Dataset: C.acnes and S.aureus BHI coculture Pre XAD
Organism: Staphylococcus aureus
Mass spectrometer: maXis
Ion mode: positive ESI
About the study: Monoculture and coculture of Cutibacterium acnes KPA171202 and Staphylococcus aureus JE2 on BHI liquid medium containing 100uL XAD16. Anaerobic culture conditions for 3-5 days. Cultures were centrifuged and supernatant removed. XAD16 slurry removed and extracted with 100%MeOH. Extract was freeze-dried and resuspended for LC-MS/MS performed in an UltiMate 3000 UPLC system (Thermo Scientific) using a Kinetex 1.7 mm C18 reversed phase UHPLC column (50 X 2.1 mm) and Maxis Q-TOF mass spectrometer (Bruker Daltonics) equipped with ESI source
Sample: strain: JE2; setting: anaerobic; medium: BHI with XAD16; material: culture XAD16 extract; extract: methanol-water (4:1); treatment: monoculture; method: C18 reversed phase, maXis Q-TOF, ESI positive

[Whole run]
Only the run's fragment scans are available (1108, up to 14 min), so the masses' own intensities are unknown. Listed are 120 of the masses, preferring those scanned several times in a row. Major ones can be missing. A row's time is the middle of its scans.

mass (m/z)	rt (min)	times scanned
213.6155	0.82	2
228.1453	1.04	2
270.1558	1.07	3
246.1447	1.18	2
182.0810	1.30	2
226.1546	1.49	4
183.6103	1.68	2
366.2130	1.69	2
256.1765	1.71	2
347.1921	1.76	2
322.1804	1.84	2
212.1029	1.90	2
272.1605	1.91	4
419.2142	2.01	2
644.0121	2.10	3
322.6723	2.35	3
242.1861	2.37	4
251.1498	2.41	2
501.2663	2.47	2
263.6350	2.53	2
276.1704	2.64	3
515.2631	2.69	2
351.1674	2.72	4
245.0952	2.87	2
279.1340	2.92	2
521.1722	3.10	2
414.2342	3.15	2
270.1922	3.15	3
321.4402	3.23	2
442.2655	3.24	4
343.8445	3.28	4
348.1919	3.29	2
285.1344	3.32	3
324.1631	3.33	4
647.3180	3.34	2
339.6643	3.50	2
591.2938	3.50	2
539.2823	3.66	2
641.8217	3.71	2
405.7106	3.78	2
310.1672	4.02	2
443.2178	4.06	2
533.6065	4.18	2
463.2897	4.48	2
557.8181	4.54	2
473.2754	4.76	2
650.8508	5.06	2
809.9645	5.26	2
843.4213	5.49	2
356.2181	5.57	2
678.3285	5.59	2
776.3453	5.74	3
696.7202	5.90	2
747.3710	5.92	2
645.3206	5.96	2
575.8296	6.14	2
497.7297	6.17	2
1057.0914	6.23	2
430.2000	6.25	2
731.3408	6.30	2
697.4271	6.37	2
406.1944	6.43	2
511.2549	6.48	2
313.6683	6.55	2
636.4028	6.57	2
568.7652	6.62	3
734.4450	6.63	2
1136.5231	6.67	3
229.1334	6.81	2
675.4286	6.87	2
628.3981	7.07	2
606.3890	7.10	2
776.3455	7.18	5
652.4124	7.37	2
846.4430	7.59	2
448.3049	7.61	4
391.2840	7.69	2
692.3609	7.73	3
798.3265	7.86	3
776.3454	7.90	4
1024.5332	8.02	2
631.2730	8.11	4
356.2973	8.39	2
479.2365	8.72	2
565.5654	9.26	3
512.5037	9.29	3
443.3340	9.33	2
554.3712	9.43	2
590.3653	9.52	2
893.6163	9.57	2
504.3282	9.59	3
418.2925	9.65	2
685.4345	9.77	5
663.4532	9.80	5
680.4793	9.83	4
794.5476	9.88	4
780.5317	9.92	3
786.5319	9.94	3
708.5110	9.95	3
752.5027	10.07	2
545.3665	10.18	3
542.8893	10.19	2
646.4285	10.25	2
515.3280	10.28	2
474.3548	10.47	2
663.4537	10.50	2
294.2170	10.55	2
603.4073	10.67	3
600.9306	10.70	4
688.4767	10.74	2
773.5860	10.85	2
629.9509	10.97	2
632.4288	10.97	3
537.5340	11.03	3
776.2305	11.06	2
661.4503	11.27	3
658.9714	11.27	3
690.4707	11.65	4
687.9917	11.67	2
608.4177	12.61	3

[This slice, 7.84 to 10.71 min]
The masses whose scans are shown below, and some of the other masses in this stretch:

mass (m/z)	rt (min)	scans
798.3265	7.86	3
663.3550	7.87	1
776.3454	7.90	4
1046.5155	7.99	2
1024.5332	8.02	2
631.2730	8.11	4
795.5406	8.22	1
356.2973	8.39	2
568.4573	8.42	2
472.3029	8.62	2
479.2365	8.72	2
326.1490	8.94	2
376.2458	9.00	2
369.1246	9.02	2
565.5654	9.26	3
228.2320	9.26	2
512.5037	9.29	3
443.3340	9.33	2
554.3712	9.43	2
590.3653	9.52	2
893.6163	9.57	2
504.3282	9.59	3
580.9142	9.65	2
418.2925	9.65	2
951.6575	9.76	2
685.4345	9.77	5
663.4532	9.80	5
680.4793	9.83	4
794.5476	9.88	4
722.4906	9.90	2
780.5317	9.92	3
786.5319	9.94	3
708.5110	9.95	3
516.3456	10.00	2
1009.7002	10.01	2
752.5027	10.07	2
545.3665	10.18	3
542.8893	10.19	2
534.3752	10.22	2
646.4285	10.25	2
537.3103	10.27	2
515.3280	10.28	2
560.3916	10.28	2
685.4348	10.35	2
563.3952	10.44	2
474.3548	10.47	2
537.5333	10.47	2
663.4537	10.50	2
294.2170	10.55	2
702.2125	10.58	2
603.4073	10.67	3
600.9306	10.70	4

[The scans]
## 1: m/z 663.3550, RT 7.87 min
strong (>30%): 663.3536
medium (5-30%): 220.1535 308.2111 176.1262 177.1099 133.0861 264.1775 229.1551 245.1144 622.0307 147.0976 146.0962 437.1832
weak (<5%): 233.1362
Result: By mass alone: 146.0962 C10H12N+, 133.0861 C6H13O3+. Possible markers: 133.0861 (polyethylene glycol unit). Formula: undetermined. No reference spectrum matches.

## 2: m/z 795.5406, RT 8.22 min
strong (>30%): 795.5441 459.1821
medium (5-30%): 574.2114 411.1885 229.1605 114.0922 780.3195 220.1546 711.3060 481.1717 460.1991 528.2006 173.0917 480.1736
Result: By mass alone: 173.0917 C7H13N2O3+. Formula: undetermined. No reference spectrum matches.

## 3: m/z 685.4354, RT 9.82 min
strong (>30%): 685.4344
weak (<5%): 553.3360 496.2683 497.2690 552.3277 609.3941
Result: Ion formula probably C42H63NaO4P+. This ion alone may not settle the call.

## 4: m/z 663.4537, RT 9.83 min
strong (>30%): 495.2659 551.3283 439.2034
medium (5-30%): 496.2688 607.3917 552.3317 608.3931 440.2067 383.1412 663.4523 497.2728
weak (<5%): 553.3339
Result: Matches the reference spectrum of Tris(2,4-di-tert-butylphenyl)phosphate. Formula C42H63O4P, ion [M+H]+, structure O(c1ccc(C(C)(C)C)cc1C(C)(C)C)P(=O)(Oc1ccc(C(C)(C)C)cc1C(C)(C)C)Oc1ccc(C(C)(C)C)cc1C(C)(C)C. (Organic acids and derivatives > Organic phosphoric acids and derivatives)

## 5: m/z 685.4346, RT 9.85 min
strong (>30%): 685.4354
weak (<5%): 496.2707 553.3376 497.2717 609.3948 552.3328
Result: Elutes with scan 4, and the two masses fit one molecule, C42H63O4P, as [M+H]+ there and [M+Na]+ here. That would make the ion C42H63NaO4P+.

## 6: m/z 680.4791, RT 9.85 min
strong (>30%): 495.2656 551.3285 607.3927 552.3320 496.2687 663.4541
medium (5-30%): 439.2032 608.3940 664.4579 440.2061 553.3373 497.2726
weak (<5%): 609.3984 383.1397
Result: Appears at about the same time as scan 4, and the two masses fit one molecule, C42H63O4P, as [M+H]+ there and [M+NH4]+ here. Losses from the precursor: NH3 to 663.4541. Likely Tris(2,4-di-tert-butylphenyl)phosphate, CC(C)(C)c1ccc(OP(=O)(Oc2ccc(C(C)(C)C)cc2C(C)(C)C)Oc2ccc(C(C)(C)C)cc2C(C)(C)C)c(C(C)(C)C)c1 (C42H63O4P, [M+NH4]+). Class: Organic phosphoric acids and derivatives.
Chance of each structure for C42H63O4P [M+NH4]+:
  0.80 Tris(2,4-di-tert-butylphenyl)phosphate, CC(C)(C)c1ccc(OP(=O)(Oc2ccc(C(C)(C)C)cc2C(C)(C)C)Oc2ccc(C(C)(C)C)cc2C(C)(C)C)c(C(C)(C)C)c1
  0.20 none of these

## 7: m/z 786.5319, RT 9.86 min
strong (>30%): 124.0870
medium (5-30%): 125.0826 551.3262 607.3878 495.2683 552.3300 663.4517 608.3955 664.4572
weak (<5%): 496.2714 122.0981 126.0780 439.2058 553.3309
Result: By mass alone: 125.0826 C5H9N4+, 124.0870 C6H10N3+. Formula: undetermined. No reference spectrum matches.

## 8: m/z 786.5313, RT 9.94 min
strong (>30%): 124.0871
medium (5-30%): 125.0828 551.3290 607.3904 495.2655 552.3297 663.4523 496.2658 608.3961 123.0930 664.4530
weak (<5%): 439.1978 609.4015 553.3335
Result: By mass alone: 125.0828 C5H9N4+, 124.0871 C6H10N3+. Formula: undetermined. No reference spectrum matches.

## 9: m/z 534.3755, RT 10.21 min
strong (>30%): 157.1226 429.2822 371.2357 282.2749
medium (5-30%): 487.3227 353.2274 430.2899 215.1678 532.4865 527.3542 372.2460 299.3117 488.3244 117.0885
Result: By mass alone: 157.1226 C9H17O2+. Formula: undetermined. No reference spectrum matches.

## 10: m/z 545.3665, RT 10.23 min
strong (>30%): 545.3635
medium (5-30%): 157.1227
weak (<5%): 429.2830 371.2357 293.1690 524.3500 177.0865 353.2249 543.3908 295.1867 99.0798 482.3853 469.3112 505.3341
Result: By mass alone: 157.1227 C9H17O2+. Formula: undetermined. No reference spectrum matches.

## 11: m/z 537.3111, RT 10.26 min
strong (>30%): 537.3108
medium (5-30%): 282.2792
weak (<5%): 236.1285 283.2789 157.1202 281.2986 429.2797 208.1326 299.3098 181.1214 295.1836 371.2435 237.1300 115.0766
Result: Ion formula probably C31H47NaO4P+. This ion alone may not settle the call.

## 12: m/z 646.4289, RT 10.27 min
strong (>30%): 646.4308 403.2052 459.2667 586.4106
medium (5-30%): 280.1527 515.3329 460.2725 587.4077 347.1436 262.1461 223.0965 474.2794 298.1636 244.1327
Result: Losses from the precursor: C2H4O2 to 586.4106. Ion formula probably C35H61NNaO8+. This scan alone may not settle the call.

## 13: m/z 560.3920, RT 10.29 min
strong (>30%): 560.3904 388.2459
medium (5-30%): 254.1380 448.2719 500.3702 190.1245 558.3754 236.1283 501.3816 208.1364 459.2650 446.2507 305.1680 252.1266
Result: Ion C31H55NNaO6+, likely [M+Na]+ of C31H55NO6; structure open.

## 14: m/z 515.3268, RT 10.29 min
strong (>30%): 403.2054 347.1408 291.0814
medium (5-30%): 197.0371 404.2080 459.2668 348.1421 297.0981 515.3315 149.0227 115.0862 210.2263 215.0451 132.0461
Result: Losses from the precursor: C4H8 to 459.2668. By mass alone: 115.0862 C5H11N2O+. Formula: undetermined. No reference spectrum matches.

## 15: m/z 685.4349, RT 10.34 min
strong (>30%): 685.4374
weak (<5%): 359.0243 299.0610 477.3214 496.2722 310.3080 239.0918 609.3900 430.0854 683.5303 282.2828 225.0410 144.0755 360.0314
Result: Ion formula probably C42H63NaO4P+. This ion alone may not settle the call.

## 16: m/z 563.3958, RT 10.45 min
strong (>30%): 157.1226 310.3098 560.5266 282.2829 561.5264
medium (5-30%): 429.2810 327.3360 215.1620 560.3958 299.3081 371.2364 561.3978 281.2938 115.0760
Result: By mass alone: 157.1226 C9H17O2+, 115.0760 C6H11O2+. Formula: undetermined. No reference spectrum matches.

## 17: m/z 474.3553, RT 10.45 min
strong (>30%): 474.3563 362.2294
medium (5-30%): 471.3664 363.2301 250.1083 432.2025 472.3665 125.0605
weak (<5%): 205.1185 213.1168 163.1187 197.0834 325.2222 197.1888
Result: Ion formula probably C29H48NO4+. This scan alone may not settle the call.

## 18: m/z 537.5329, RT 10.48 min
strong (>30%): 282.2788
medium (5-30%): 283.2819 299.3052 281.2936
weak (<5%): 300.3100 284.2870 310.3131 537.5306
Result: Tentatively N-[2-(hexadecanoylamino)ethyl]hexadecanamide, CCCCCCCCCCCCCCCC(=O)NCCNC(=O)CCCCCCCCCCCCCCC or a related isomer (C34H68N2O2, [M+H]+). This scan alone may not settle the call.

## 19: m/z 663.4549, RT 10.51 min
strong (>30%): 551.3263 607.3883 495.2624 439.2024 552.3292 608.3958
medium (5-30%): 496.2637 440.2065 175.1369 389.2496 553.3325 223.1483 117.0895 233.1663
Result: Ion formula C42H64O4P+; adduct and structure open. This scan alone may not settle the call.

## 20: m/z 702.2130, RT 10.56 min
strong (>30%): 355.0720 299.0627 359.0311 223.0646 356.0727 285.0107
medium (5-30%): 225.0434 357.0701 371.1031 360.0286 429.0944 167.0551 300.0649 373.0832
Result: Likely siloxane background ion.

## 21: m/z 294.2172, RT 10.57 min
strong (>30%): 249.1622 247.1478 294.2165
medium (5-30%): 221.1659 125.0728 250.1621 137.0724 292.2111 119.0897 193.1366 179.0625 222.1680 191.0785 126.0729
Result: Ion formula probably C16H28N3O2+. This scan alone may not settle the call.

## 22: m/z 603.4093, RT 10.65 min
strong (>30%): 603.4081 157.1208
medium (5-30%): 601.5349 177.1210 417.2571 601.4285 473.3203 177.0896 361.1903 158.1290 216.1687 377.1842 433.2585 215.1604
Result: Ion formula probably C30H60NaO10+. This scan alone may not settle the call.

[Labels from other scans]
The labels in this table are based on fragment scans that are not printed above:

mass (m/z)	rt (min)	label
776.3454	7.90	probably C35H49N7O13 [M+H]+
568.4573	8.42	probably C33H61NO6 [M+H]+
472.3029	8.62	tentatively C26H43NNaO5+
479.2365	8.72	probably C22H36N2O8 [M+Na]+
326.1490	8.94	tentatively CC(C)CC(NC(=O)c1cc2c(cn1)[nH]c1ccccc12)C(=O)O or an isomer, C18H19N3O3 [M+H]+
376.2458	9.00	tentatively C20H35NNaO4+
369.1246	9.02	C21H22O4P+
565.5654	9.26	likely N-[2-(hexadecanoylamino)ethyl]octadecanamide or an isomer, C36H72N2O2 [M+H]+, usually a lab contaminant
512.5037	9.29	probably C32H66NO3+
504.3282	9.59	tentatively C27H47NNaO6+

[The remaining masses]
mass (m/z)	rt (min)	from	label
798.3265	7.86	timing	probably [M+Na]+ of the molecule that gives 776.3454 (C35H49N7O13)
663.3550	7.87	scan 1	no label
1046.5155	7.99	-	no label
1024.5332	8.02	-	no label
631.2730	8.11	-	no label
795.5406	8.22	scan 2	no label
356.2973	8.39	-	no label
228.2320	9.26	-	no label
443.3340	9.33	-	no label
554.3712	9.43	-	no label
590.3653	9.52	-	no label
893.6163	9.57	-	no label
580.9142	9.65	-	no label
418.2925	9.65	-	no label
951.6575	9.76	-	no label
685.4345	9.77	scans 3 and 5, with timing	probably [M+Na]+ of the molecule that gives 663.4532 (putatively Tris(2,4-di-tert-butylphenyl)phosphate), usually a lab contaminant
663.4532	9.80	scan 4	putatively Tris(2,4-di-tert-butylphenyl)phosphate, C42H63O4P [M+H]+, usually a lab contaminant
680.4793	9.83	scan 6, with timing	probably [M+NH4]+ of the molecule that gives 663.4532 (putatively Tris(2,4-di-tert-butylphenyl)phosphate), usually a lab contaminant
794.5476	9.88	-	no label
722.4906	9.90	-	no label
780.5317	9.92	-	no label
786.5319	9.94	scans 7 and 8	no label
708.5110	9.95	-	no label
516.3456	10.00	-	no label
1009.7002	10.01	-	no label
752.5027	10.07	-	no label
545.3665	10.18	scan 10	no label
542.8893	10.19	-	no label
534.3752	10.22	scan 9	no label
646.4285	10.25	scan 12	tentatively C35H61NNaO8+
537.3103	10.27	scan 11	tentatively C31H47NaO4P+
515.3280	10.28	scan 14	no label
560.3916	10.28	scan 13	probably C31H55NO6 [M+Na]+
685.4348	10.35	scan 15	tentatively C42H63NaO4P+
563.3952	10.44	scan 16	no label
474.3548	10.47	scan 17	tentatively C29H48NO4+
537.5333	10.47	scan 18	tentatively N-[2-(hexadecanoylamino)ethyl]hexadecanamide or an isomer, C34H68N2O2 [M+H]+, usually a lab contaminant
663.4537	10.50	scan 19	probably C42H64O4P+
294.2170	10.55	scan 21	tentatively C16H28N3O2+
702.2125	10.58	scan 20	probably a siloxane background ion
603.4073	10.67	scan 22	tentatively C30H60NaO10+
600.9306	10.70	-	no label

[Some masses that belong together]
- At 7.90 min, 2 masses probably come from one molecule, C35H49N7O13: 776.3454 [M+H]+ and 798.3265 [M+Na]+.
- At 9.80 min, 3 masses probably come from one molecule, putatively Tris(2,4-di-tert-butylphenyl)phosphate (C42H63O4P), usually a lab contaminant: 663.4532 [M+H]+, 685.4345 [M+Na]+ and 680.4793 [M+NH4]+.